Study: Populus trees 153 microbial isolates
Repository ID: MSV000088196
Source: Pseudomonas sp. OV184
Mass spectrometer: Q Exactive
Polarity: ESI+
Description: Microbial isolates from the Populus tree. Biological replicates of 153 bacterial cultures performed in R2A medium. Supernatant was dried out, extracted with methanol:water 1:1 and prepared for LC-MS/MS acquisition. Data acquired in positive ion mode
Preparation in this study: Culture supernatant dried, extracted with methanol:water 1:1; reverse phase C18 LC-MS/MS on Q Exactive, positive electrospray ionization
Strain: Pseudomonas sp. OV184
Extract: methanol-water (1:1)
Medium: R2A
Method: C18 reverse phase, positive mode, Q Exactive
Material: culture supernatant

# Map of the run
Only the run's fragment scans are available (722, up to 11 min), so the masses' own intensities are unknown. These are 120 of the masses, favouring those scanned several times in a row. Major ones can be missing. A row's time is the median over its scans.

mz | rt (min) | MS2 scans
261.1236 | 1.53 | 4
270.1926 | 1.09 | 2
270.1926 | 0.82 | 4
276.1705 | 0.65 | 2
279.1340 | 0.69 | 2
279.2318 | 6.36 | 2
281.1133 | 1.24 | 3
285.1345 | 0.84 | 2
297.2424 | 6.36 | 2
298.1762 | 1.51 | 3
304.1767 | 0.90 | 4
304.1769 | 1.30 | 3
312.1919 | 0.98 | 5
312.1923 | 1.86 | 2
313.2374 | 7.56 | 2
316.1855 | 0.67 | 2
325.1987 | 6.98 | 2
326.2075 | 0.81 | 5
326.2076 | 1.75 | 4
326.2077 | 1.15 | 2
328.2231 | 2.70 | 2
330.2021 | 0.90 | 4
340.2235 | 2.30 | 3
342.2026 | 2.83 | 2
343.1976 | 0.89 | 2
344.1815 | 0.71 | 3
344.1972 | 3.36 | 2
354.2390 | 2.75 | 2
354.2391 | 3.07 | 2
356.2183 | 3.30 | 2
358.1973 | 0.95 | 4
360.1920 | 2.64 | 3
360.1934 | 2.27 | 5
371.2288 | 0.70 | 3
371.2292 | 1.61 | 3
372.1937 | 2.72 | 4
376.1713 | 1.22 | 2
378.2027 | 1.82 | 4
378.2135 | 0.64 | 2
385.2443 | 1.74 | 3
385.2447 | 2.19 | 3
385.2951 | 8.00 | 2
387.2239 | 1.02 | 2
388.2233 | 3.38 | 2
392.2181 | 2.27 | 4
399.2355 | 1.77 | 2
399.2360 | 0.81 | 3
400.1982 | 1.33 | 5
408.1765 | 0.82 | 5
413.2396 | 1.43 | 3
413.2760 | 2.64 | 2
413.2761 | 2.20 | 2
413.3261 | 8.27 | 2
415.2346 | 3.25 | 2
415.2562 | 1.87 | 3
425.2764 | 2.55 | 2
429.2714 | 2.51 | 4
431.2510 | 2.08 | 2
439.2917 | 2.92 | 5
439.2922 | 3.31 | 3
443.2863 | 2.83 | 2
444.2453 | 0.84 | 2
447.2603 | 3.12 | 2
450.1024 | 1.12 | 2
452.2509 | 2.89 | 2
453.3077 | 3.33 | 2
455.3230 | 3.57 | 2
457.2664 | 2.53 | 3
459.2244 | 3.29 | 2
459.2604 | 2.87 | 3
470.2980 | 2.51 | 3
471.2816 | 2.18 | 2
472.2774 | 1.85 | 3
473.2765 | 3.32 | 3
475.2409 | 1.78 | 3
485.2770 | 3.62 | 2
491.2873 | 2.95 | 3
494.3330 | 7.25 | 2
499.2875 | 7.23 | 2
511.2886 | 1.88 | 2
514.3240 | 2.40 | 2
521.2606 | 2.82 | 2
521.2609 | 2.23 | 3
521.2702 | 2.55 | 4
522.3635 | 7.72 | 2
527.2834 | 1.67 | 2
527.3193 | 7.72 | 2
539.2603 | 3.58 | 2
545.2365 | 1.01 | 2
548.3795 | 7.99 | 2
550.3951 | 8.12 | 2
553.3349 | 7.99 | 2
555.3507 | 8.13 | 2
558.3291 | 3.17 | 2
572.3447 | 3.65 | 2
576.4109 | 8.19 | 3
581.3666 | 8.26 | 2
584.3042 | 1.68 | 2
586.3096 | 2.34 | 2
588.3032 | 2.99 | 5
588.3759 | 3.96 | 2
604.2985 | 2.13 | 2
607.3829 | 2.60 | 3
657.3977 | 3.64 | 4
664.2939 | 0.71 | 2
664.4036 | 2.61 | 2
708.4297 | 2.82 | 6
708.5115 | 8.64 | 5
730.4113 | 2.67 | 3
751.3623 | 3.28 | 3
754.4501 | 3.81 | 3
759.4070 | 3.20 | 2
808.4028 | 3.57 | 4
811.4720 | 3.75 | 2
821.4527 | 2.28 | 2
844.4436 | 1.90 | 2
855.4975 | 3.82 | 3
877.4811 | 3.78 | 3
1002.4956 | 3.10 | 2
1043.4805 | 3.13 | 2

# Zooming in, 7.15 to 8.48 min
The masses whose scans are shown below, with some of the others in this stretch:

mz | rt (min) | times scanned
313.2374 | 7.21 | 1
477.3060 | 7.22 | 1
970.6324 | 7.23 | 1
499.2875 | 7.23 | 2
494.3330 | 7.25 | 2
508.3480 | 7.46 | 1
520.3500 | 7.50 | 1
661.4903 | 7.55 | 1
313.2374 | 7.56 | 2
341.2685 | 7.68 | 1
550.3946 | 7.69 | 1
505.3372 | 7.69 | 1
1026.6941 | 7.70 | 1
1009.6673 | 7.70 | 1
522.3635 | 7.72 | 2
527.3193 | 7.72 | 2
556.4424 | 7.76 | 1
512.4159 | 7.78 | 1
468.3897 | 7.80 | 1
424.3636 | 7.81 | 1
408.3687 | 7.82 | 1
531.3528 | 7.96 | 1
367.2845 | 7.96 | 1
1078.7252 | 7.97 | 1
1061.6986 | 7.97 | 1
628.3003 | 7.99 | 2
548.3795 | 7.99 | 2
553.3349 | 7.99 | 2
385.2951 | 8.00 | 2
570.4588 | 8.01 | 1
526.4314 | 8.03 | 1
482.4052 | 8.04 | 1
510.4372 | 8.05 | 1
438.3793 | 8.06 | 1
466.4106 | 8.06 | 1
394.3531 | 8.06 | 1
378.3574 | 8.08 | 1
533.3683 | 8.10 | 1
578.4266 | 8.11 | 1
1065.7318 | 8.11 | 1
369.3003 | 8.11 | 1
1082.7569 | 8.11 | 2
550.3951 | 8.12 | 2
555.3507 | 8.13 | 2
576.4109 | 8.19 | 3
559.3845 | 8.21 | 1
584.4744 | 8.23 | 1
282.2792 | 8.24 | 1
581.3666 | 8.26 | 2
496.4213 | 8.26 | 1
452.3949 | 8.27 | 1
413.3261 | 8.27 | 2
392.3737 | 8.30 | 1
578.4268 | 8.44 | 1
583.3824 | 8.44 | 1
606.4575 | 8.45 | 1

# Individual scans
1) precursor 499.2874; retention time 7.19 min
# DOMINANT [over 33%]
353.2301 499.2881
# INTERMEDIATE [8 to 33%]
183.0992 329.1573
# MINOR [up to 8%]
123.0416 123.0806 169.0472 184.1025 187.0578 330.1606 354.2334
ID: Tentatively CCCCCCCC(CC(=O)O)OC(=O)CC(CCCCC)OC1OC(C)C(O)C(O)C1O or a related isomer (C24H44O9, [M+Na]+). Likely class: Fatty Acyls.
Ranked candidates for C24H44O9 [M+Na]+: CCCCCCCC(CC(=O)O)OC(=O)CC(CCCCC)OC1OC(C)C(O)C(O)C1O 14%; CCCCCCCC(CC(=O)OC(CCCCC)CC(=O)O)OC1OC(C)C(O)C(O)C1O (in silico) 5%; other 81%
Peaks: 499.2881: precursor; 353.2301: C18H34NaO5+; 329.1573: C14H26NaO7+; 183.0992: C8H16NaO3+; 169.0472: C6H10NaO4+

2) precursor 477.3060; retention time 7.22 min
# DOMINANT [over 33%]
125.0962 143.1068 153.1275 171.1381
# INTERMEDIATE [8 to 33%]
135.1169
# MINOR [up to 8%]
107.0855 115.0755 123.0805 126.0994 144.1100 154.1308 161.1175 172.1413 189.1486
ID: Appears at about the same time as scan 1, and the two masses fit one molecule, C24H44O9, as [M+Na]+ there and [M+H]+ here. The ion is then C24H45O9+.
Ranked candidates for C24H44O9 [M+H]+: CCCCCCCC(CC(=O)O)OC(=O)CC(CCCCC)OC1OC(C)C(O)C(O)C1O 18%; CCCCCCCC(CC(=O)OC(CCCCC)CC(=O)O)OC1OC(C)C(O)C(O)C1O (in silico) 7%; other 75%
Peaks: 171.1381: C10H19O2+; 153.1275: C10H17O+; 143.1068: C8H15O2+; 135.1169: C10H15+; 125.0962: C8H13O+; 107.0855: C8H11+

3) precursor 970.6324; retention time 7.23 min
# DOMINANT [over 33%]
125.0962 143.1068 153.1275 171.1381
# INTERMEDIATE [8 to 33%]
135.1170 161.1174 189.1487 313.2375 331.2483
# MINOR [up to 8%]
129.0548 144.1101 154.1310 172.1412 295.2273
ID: Tentatively CCCCCCCCCC(CC(=O)O)OC(=O)CC(CCC)OC1OC(C)C(O)C(O)C1O or a related isomer (C24H44O9, [2M+NH4]+). Another ion of the same compound would help confirm this.
Peaks: 331.2483: C18H35O5+; 313.2375: C18H33O4+; 295.2273: C18H31O3+; 189.1487: C10H21O3+; 171.1381: C10H19O2+; 161.1174: C8H17O3+; 153.1275: C10H17O+; 143.1068: C8H15O2+; 135.1170: C10H15+; 129.0548: C6H9O3+; 125.0962: C8H13O+

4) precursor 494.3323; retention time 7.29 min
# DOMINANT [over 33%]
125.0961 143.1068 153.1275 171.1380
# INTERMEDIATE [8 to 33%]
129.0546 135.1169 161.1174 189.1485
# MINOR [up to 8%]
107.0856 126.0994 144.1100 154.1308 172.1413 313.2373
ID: Appears at about the same time as scan 1, and together they fit one molecule, C24H44O9, as [M+Na]+ there and [M+NH4]+ here. So this ion is probably C24H48NO9+.
Ranked candidates for C24H44O9 [M+NH4]+: CCCCCCCC(CC(=O)O)OC(=O)CC(CCCCC)OC1OC(C)C(O)C(O)C1O 20%; CCCCCCCC(CC(=O)OC(CCCCC)CC(=O)O)OC1OC(C)C(O)C(O)C1O (in silico) 4%; other 76%
Peaks: 313.2373: C18H33O4+; 189.1485: C10H21O3+; 171.1380: C10H19O2+; 161.1174: C8H17O3+; 153.1275: C10H17O+; 143.1068: C8H15O2+; 135.1169: C10H15+; 129.0546: C6H9O3+; 125.0961: C8H13O+

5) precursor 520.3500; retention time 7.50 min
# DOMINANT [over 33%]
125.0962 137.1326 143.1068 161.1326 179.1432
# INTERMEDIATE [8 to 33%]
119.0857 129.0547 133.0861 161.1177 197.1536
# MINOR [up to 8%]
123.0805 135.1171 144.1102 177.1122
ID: Small ions: 161.1326 C12H17+, 161.1177 C8H17O3+, 143.1068 C8H15O2+, 137.1326 C10H17+, 135.1171 C10H15+, 133.0861 C6H13O3+, 129.0547 C6H9O3+, 125.0962 C8H13O+, 123.0805 C8H11O+, 119.0857 C9H11+. Formula candidates: C26H50NO9+, score 0.14. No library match.

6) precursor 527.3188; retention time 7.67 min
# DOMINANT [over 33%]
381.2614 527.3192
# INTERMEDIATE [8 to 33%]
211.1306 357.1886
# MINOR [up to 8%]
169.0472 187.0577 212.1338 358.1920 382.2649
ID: [M+Na]+ of C26H48O9; probably Rha-C10-C10, CCCCCCCC(CC(=O)O)OC(=O)CC(CCCCCCC)OC1OC(C)C(O)C(O)C1O or a near isomer.
Peaks: 527.3192: precursor; 381.2614: C20H38NaO5+; 357.1886: C16H30NaO7+; 211.1306: C10H20NaO3+; 169.0472: C6H10NaO4+

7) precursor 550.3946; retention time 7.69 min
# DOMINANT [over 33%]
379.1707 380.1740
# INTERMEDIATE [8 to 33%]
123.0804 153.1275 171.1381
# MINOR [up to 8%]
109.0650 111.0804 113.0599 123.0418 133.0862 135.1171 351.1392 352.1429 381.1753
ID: Small ions: 171.1381 C10H19O2+, 153.1275 C10H17O+, 123.0804 C8H11O+. Formula: undetermined. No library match.

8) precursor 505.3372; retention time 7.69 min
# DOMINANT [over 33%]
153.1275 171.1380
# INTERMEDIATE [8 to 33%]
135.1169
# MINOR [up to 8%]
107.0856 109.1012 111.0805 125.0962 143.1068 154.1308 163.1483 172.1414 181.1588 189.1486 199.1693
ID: Elutes with scan 6, and the two masses fit one molecule, C26H48O9, as [M+Na]+ there and [M+H]+ here. [M+H]+, C26H48O9, CCCCCCCC(CC(=O)O)OC(=O)CC(CCCCCCC)OC1OC(C)C(O)C(O)C1O, Rha-C10-C10 [level 2] No standard was run, so an isomer is possible. Compound class: Fatty Acyls.
Peaks: 199.1693: C12H23O2+; 189.1486: C10H21O3+; 171.1380: C10H19O2+; 153.1275: C10H17O+; 135.1169: C10H15+; 125.0962: C8H13O+; 111.0805: C7H11O+; 109.1012: C8H13+; 107.0856: C8H11+

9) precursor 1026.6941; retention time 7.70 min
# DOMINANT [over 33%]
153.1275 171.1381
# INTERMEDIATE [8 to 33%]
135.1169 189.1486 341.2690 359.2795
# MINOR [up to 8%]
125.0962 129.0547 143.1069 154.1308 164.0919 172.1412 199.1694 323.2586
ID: [2M+NH4]+ of C26H48O9; probably Rha-C10-C10, CCCCCCCC(CC(=O)O)OC(=O)CC(CCCCCCC)OC1OC(C)C(O)C(O)C1O or a near isomer. Likely class: Fatty Acyls. Another ion of the same compound would help confirm this.
Peaks: 359.2795: C20H39O5+; 341.2690: C20H37O4+; 199.1694: C12H23O2+; 189.1486: C10H21O3+; 171.1381: C10H19O2+; 153.1275: C10H17O+; 135.1169: C10H15+

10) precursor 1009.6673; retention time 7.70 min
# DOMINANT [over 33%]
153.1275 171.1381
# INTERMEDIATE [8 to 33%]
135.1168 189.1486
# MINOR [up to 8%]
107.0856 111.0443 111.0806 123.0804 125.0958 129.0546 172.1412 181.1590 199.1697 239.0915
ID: Appears at about the same time as scan 9, and the two masses fit one molecule, C26H48O9, as [2M+NH4]+ there and [2M+H]+ here. [2M+H]+ of C26H48O9; probably Rha-C10-C10, CCCCCCCC(CC(=O)O)OC(=O)CC(CCCCCCC)OC1OC(C)C(O)C(O)C1O or a near isomer. Likely class: Fatty Acyls. Another ion of the same compound would help confirm this.
Peaks: 239.0915: C12H15O5+; 199.1697: C12H23O2+; 189.1486: C10H21O3+; 181.1590: C12H21O+; 171.1381: C10H19O2+; 153.1275: C10H17O+; 135.1168: C10H15+; 123.0804: C8H11O+; 111.0443: C6H7O2+; 107.0856: C8H11+

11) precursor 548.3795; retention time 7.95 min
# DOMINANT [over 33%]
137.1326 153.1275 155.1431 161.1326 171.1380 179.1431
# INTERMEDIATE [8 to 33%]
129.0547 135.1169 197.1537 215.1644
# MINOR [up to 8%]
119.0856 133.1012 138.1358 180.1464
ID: Likely formula C28H50O9 ([M+NH4]+, ion C28H54NO9+). Likely class: Fatty Acyls.
Ranked candidates for C28H50O9 [M+NH4]+: CCCCCCC=CCC(CC(=O)OC(CCCCCCC)CC(=O)O)OC1OC(C)C(O)C(O)C1O 29%; CCCCCCC=CCC(CC(=O)O)OC(=O)CC(CCCCCCC)OC1OC(C)C(O)C(O)C1O (in silico) 4%; other 67%
Peaks: 215.1644: C12H23O3+; 197.1537: C12H21O2+; 179.1431: C12H19O+; 171.1380: C10H19O2+; 161.1326: C12H17+; 155.1431: C10H19O+; 153.1275: C10H17O+; 137.1326: C10H17+; 135.1169: C10H15+; 133.1012: C10H13+; 129.0547: C6H9O3+; 119.0856: C9H11+

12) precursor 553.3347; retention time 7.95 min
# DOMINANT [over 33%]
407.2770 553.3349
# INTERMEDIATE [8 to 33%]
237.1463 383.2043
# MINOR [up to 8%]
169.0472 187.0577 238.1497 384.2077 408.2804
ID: Appears at about the same time as scan 11, and together they fit one molecule, C28H50O9, as [M+NH4]+ there and [M+Na]+ here. The ion is then C28H50NaO9+.
Peaks: 553.3349: precursor; 407.2770: C22H40NaO5+; 383.2043: C18H32NaO7+; 237.1463: C12H22NaO3+; 169.0472: C6H10NaO4+

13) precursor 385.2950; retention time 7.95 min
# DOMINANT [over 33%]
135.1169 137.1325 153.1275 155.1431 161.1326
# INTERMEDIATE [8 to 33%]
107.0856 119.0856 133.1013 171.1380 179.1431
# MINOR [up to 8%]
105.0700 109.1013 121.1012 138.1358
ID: Best ion formula, uncertain: C22H41O5+.
Peaks: 179.1431: C12H19O+; 171.1380: C10H19O2+; 161.1326: C12H17+; 155.1431: C10H19O+; 153.1275: C10H17O+; 137.1325: C10H17+; 135.1169: C10H15+; 133.1013: C10H13+; 121.1012: C9H13+; 119.0856: C9H11+; 109.1013: C8H13+; 107.0856: C8H11+; 105.0700: C8H9+

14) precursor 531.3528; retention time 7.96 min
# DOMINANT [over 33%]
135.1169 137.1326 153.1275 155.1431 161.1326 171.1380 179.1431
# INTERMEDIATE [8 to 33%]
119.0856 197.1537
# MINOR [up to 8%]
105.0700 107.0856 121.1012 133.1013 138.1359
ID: Elutes with scan 11, and the two masses fit one molecule, C28H50O9, as [M+NH4]+ there and [M+H]+ here. The ion is then C28H51O9+.
Peaks: 197.1537: C12H21O2+; 179.1431: C12H19O+; 171.1380: C10H19O2+; 161.1326: C12H17+; 155.1431: C10H19O+; 153.1275: C10H17O+; 137.1326: C10H17+; 135.1169: C10H15+; 133.1013: C10H13+; 121.1012: C9H13+; 119.0856: C9H11+; 107.0856: C8H11+; 105.0700: C8H9+

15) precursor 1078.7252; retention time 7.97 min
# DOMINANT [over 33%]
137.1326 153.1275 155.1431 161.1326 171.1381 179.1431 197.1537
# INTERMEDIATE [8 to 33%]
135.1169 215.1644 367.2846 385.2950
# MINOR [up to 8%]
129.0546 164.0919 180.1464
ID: Comes out with scan 11, and together they fit one molecule, C28H50O9, as [M+NH4]+ there and [2M+NH4]+ here. Tentatively CCCCC=CCC(CC(=O)OC(CCCCCCCCC)CC(=O)O)OC1OC(C)C(O)C(O)C1O or a related isomer (C28H50O9, [2M+NH4]+). Likely class: Fatty Acyls. Another ion of the same compound would help confirm this.
Peaks: 385.2950: C22H41O5+; 367.2846: C22H39O4+; 215.1644: C12H23O3+; 197.1537: C12H21O2+; 179.1431: C12H19O+; 171.1381: C10H19O2+; 164.0919: C6H14NO4+; 161.1326: C12H17+; 155.1431: C10H19O+; 153.1275: C10H17O+; 137.1326: C10H17+; 135.1169: C10H15+; 129.0546: C6H9O3+

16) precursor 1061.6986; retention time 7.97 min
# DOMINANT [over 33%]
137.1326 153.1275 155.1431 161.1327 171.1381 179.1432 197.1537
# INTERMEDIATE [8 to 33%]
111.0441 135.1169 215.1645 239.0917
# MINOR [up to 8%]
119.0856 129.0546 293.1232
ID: Appears at about the same time as scan 15, and the two masses fit one molecule, C28H50O9, as [2M+NH4]+ there and [2M+H]+ here. Tentatively CCCCC=CCC(CC(=O)OC(CCCCCCCCC)CC(=O)O)OC1OC(C)C(O)C(O)C1O or a related isomer (C28H50O9, [2M+H]+). Likely class: Fatty Acyls. Another ion of the same compound would help confirm this.
Peaks: 293.1232: C12H21O8+; 239.0917: C12H15O5+; 215.1645: C12H23O3+; 197.1537: C12H21O2+; 179.1432: C12H19O+; 171.1381: C10H19O2+; 161.1327: C12H17+; 155.1431: C10H19O+; 153.1275: C10H17O+; 137.1326: C10H17+; 135.1169: C10H15+; 129.0546: C6H9O3+; 119.0856: C9H11+; 111.0441: C6H7O2+

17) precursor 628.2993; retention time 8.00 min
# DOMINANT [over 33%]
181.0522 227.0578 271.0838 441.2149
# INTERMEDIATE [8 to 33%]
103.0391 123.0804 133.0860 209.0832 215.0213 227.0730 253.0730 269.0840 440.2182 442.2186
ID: Small ions: 133.0860 C6H13O3+, 123.0804 C8H11O+, 103.0391 C4H7O3+. Formula: undetermined. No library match.

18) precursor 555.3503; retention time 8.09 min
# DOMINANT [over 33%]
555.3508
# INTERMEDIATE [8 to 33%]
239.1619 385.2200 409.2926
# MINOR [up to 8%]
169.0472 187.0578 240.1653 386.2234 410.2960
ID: Tentatively CCCCCCCCCC(CC(=O)OC(CCCCCCC)CC(=O)O)OC1OC(C)C(O)C(O)C1O or a related isomer (C28H52O9, [M+Na]+). Likely class: Fatty Acyls.
Ranked candidates for C28H52O9 [M+Na]+: CCCCCCCCCC(CC(=O)OC(CCCCCCC)CC(=O)O)OC1OC(C)C(O)C(O)C1O 34%; CCCCCCCCCC(CC(=O)O)OC(=O)CC(CCCCCCC)OC1OC(C)C(O)C(O)C1O 8%; other 58%
Peaks: 555.3508: precursor; 409.2926: C22H42NaO5+; 385.2200: C18H34NaO7+; 239.1619: C12H24NaO3+; 169.0472: C6H10NaO4+

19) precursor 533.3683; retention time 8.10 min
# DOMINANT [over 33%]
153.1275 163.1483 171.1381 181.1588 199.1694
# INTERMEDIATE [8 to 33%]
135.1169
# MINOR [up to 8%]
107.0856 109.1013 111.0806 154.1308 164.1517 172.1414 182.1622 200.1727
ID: Appears at about the same time as scan 18, and together they fit one molecule, C28H52O9, as [M+Na]+ there and [M+H]+ here. Tentatively CCCCCCCCCC(CC(=O)OC(CCCCCCC)CC(=O)O)OC1OC(C)C(O)C(O)C1O or a related isomer (C28H52O9, [M+H]+).
Ranked candidates for C28H52O9 [M+H]+: CCCCCCCCCC(CC(=O)OC(CCCCCCC)CC(=O)O)OC1OC(C)C(O)C(O)C1O 26%; CCCCCCCCCC(CC(=O)O)OC(=O)CC(CCCCCCC)OC1OC(C)C(O)C(O)C1O 18%; other 56%
Peaks: 199.1694: C12H23O2+; 181.1588: C12H21O+; 171.1381: C10H19O2+; 163.1483: C12H19+; 153.1275: C10H17O+; 135.1169: C10H15+; 111.0806: C7H11O+; 109.1013: C8H13+; 107.0856: C8H11+

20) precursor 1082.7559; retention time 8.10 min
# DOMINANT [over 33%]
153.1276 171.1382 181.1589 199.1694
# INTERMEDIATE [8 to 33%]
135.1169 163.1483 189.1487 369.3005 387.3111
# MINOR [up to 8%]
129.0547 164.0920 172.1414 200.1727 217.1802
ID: Tentatively CCCCCCCCCC(CC(=O)OC(CCCCCCC)CC(=O)O)OC1OC(C)C(O)C(O)C1O or a related isomer (C28H52O9, [2M+NH4]+). Likely class: Fatty Acyls. Another ion of the same compound would help confirm this.
Peaks: 387.3111: C22H43O5+; 369.3005: C22H41O4+; 217.1802: C12H25O3+; 199.1694: C12H23O2+; 189.1487: C10H21O3+; 181.1589: C12H21O+; 171.1382: C10H19O2+; 164.0920: C6H14NO4+; 163.1483: C12H19+; 153.1276: C10H17O+; 135.1169: C10H15+; 129.0547: C6H9O3+

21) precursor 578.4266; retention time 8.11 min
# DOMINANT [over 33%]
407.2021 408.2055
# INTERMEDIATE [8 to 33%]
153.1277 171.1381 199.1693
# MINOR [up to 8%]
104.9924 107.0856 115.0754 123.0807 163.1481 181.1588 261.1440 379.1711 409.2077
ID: Small ions: 171.1381 C10H19O2+, 153.1277 C10H17O+, 123.0807 C8H11O+. Formula: undetermined. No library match.

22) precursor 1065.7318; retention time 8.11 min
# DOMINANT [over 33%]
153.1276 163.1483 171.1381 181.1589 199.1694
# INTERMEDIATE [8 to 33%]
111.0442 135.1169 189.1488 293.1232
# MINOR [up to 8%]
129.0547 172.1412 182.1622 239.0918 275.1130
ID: Comes out with scan 20, and the two masses fit one molecule, C28H52O9, as [2M+NH4]+ there and [2M+H]+ here. Tentatively CCCCCCCCCC(CC(=O)OC(CCCCCCC)CC(=O)O)OC1OC(C)C(O)C(O)C1O or a related isomer (C28H52O9, [2M+H]+). Likely class: Fatty Acyls. Another ion of the same compound would help confirm this.
Peaks: 293.1232: C12H21O8+; 275.1130: C12H19O7+; 239.0918: C12H15O5+; 199.1694: C12H23O2+; 189.1488: C10H21O3+; 181.1589: C12H21O+; 171.1381: C10H19O2+; 163.1483: C12H19+; 153.1276: C10H17O+; 135.1169: C10H15+; 129.0547: C6H9O3+; 111.0442: C6H7O2+

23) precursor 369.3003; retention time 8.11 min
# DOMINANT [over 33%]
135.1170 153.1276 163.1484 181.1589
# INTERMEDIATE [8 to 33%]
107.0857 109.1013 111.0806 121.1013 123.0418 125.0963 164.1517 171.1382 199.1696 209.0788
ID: A weak lead: FA 12:1 ester of 3-hydroxydecanoic acid, C22H40O4, [M+H]+.
Peaks: 199.1696: C12H23O2+; 181.1589: C12H21O+; 171.1382: C10H19O2+; 163.1484: C12H19+; 153.1276: C10H17O+; 135.1170: C10H15+; 125.0963: C8H13O+; 121.1013: C9H13+; 111.0806: C7H11O+; 109.1013: C8H13+; 107.0857: C8H11+

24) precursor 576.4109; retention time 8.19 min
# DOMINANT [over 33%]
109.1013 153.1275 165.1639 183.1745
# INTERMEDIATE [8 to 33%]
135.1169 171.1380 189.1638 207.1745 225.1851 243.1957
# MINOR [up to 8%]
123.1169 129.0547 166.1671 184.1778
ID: Likely formula C30H54O9 ([M+NH4]+, ion C30H58NO9+). Likely class: Fatty Acyls.
Ranked candidates for C30H54O9 [M+NH4]+: CCCCCCC=CCCCC(CC(=O)OC(CCCCCCC)CC(=O)O)OC1OC(C)C(O)C(O)C1O 14%; other 86%
Peaks: 243.1957: C14H27O3+; 225.1851: C14H25O2+; 207.1745: C14H23O+; 189.1638: C14H21+; 183.1745: C12H23O+; 171.1380: C10H19O2+; 165.1639: C12H21+; 153.1275: C10H17O+; 135.1169: C10H15+; 129.0547: C6H9O3+; 123.1169: C9H15+; 109.1013: C8H13+

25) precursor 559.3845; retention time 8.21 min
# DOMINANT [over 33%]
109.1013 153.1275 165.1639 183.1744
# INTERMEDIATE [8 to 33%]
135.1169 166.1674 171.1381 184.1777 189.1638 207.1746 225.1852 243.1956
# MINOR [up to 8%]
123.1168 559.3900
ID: Comes out with scan 24, and the two masses fit one molecule, C30H54O9, as [M+NH4]+ there and [M+H]+ here. Tentatively CCCCCCCCC=CCC(CC(=O)OC(CCCCCCC)CC(=O)O)OC1OC(C)C(O)C(O)C1O or a related isomer (C30H54O9, [M+H]+). Likely class: Fatty Acyls.
Peaks: 559.3900: precursor; 243.1956: C14H27O3+; 225.1852: C14H25O2+; 207.1746: C14H23O+; 189.1638: C14H21+; 183.1744: C12H23O+; 171.1381: C10H19O2+; 165.1639: C12H21+; 153.1275: C10H17O+; 135.1169: C10H15+; 123.1168: C9H15+; 109.1013: C8H13+

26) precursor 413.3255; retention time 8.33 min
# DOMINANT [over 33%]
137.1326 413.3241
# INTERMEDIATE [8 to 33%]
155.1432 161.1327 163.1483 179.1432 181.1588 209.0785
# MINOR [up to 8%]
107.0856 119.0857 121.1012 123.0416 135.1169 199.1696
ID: Best ion formula, uncertain: C24H45O5+. Likely class: Fatty Acyls. A better scan would help confirm this.
Peaks: 413.3241: precursor; 199.1696: C12H23O2+; 181.1588: C12H21O+; 179.1432: C12H19O+; 163.1483: C12H19+; 161.1327: C12H17+; 155.1432: C10H19O+; 137.1326: C10H17+; 135.1169: C10H15+; 121.1012: C9H13+; 119.0857: C9H11+; 107.0856: C8H11+

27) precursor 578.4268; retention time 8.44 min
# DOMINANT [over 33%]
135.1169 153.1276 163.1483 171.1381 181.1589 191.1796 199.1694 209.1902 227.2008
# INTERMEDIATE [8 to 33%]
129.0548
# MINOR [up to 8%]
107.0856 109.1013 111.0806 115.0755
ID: Best ion formula, uncertain: C30H60NO9+.
Peaks: 227.2008: C14H27O2+; 209.1902: C14H25O+; 199.1694: C12H23O2+; 191.1796: C14H23+; 181.1589: C12H21O+; 171.1381: C10H19O2+; 163.1483: C12H19+; 153.1276: C10H17O+; 135.1169: C10H15+; 129.0548: C6H9O3+; 115.0755: C6H11O2+; 111.0806: C7H11O+; 109.1013: C8H13+; 107.0856: C8H11+

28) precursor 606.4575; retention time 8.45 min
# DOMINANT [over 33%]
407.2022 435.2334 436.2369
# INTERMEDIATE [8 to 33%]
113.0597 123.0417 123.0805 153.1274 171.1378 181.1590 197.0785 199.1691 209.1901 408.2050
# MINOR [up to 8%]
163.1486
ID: Small ions: 171.1378 C10H19O2+, 163.1486 C12H19+, 153.1274 C10H17O+, 123.0805 C8H11O+, 113.0597 C6H9O2+. Formula: undetermined. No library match.

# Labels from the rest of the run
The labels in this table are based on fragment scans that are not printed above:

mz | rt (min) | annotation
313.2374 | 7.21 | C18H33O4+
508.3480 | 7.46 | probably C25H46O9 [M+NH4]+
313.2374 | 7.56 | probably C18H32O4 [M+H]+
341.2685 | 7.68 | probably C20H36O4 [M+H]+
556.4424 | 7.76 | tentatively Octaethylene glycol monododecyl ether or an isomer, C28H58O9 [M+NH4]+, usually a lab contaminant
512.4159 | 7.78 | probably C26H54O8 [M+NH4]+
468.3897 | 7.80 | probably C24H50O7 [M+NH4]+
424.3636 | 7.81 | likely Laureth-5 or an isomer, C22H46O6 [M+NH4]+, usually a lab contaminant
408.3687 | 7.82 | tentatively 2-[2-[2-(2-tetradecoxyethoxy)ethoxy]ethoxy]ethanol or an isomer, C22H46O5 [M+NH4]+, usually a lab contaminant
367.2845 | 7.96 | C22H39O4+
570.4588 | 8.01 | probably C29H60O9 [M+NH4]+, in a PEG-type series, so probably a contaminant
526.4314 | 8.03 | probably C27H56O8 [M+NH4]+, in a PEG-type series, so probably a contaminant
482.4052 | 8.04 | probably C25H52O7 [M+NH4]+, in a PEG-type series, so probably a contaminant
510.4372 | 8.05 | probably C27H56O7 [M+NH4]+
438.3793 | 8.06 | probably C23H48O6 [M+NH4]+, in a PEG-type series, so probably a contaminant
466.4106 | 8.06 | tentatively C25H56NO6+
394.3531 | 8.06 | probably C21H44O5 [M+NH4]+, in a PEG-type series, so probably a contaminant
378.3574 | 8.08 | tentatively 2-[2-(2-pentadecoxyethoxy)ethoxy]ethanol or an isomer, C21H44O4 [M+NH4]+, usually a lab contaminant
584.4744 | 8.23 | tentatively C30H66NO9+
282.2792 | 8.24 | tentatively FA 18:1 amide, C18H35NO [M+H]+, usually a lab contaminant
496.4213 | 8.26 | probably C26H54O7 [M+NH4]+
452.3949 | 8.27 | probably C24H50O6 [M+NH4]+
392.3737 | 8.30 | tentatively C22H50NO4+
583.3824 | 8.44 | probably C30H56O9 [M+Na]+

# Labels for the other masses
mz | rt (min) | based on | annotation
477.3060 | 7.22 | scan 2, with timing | probably [M+H]+ of the molecule that gives 499.2875 (C24H44O9)
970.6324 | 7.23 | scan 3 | tentatively CCCCCCCCCC(CC(=O)O)OC(=O)CC(CCC)OC1OC(C)C(O)C(O)C1O or an isomer, C24H44O9 [2M+NH4]+
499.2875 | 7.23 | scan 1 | tentatively CCCCCCCC(CC(=O)O)OC(=O)CC(CCCCC)OC1OC(C)C(O)C(O)C1O or an isomer, C24H44O9 [M+Na]+
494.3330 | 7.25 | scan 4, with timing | probably [M+NH4]+ of the molecule that gives 499.2875 (C24H44O9)
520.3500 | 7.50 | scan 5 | no label
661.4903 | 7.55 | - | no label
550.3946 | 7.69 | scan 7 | no label
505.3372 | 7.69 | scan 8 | putatively Rha-C10-C10 or an isomer, C26H48O9 [M+H]+
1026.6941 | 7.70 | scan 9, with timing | probably [2M+NH4]+ of the molecule that gives 505.3372 (putatively Rha-C10-C10 or an isomer)
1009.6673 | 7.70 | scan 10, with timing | probably [2M+H]+ of the molecule that gives 505.3372 (putatively Rha-C10-C10 or an isomer)
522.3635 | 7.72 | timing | probably [M+NH4]+ of the molecule that gives 505.3372 (putatively Rha-C10-C10 or an isomer)
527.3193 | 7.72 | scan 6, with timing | probably [M+Na]+ of the molecule that gives 505.3372 (putatively Rha-C10-C10 or an isomer)
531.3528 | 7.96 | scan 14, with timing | probably [M+H]+ of the molecule that gives 1061.6986 (C28H50O9)
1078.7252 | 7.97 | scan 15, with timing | probably [2M+NH4]+ of the molecule that gives 1061.6986 (C28H50O9)
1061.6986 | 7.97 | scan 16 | tentatively CCCCC=CCC(CC(=O)OC(CCCCCCCCC)CC(=O)O)OC1OC(C)C(O)C(O)C1O or an isomer, C28H50O9 [2M+H]+
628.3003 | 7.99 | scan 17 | no label
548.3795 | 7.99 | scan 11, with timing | probably [M+NH4]+ of the molecule that gives 1061.6986 (C28H50O9)
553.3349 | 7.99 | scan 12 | probably C28H50O9 [M+Na]+
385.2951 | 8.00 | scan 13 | tentatively C22H41O5+
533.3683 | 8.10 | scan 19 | tentatively CCCCCCCCCC(CC(=O)OC(CCCCCCC)CC(=O)O)OC1OC(C)C(O)C(O)C1O or an isomer, C28H52O9 [M+H]+
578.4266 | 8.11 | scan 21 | no label
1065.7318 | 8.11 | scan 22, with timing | probably [2M+H]+ of the molecule that gives 533.3683 (C28H52O9)
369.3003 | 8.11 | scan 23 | tentatively FA 12:1 ester of 3-hydroxydecanoic acid, C22H40O4 [M+H]+
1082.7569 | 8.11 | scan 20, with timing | probably [2M+NH4]+ of the molecule that gives 533.3683 (C28H52O9)
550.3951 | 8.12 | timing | probably [M+NH4]+ of the molecule that gives 533.3683 (C28H52O9)
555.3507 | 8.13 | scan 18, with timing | probably [M+Na]+ of the molecule that gives 533.3683 (C28H52O9)
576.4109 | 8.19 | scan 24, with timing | probably [M+NH4]+ of the molecule that gives 559.3845 (C30H54O9)
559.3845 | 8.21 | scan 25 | tentatively CCCCCCCCC=CCC(CC(=O)OC(CCCCCCC)CC(=O)O)OC1OC(C)C(O)C(O)C1O or an isomer, C30H54O9 [M+H]+
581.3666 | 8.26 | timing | probably [M+Na]+ of the molecule that gives 559.3845 (C30H54O9)
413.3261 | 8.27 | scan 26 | tentatively C24H45O5+
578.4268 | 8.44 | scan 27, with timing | probably [M+NH4]+ of the molecule that gives 583.3824 (C30H56O9)
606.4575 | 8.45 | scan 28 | no label

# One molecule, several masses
- At 7.23 min, 3 masses probably come from one molecule, tentatively CCCCCCCC(CC(=O)O)OC(=O)CC(CCCCC)OC1OC(C)C(O)C(O)C1O or an isomer (C24H44O9): 499.2875 [M+Na]+, 477.3060 [M+H]+ and 494.3330 [M+NH4]+.
- At 7.69 min, 5 masses probably come from one molecule, putatively Rha-C10-C10 or an isomer (C26H48O9): 505.3372 [M+H]+, 527.3193 [M+Na]+, 522.3635 [M+NH4]+, 1009.6673 [2M+H]+ and 1026.6941 [2M+NH4]+.
- At 7.97 min, 4 masses probably come from one molecule, tentatively CCCCC=CCC(CC(=O)OC(CCCCCCCCC)CC(=O)O)OC1OC(C)C(O)C(O)C1O or an isomer (C28H50O9): 1061.6986 [2M+H]+, 531.3528 [M+H]+, 548.3795 [M+NH4]+ and 1078.7252 [2M+NH4]+.
- At 8.10 min, 5 masses probably come from one molecule, tentatively CCCCCCCCCC(CC(=O)OC(CCCCCCC)CC(=O)O)OC1OC(C)C(O)C(O)C1O or an isomer (C28H52O9): 533.3683 [M+H]+, 555.3507 [M+Na]+, 550.3951 [M+NH4]+, 1065.7318 [2M+H]+ and 1082.7569 [2M+NH4]+.
- At 8.21 min, 3 masses probably come from one molecule, tentatively CCCCCCCCC=CCC(CC(=O)OC(CCCCCCC)CC(=O)O)OC1OC(C)C(O)C(O)C1O or an isomer (C30H54O9): 559.3845 [M+H]+, 581.3666 [M+Na]+ and 576.4109 [M+NH4]+.
- At 8.44 min, 2 masses probably come from one molecule, C30H56O9: 583.3824 [M+Na]+ and 578.4268 [M+NH4]+.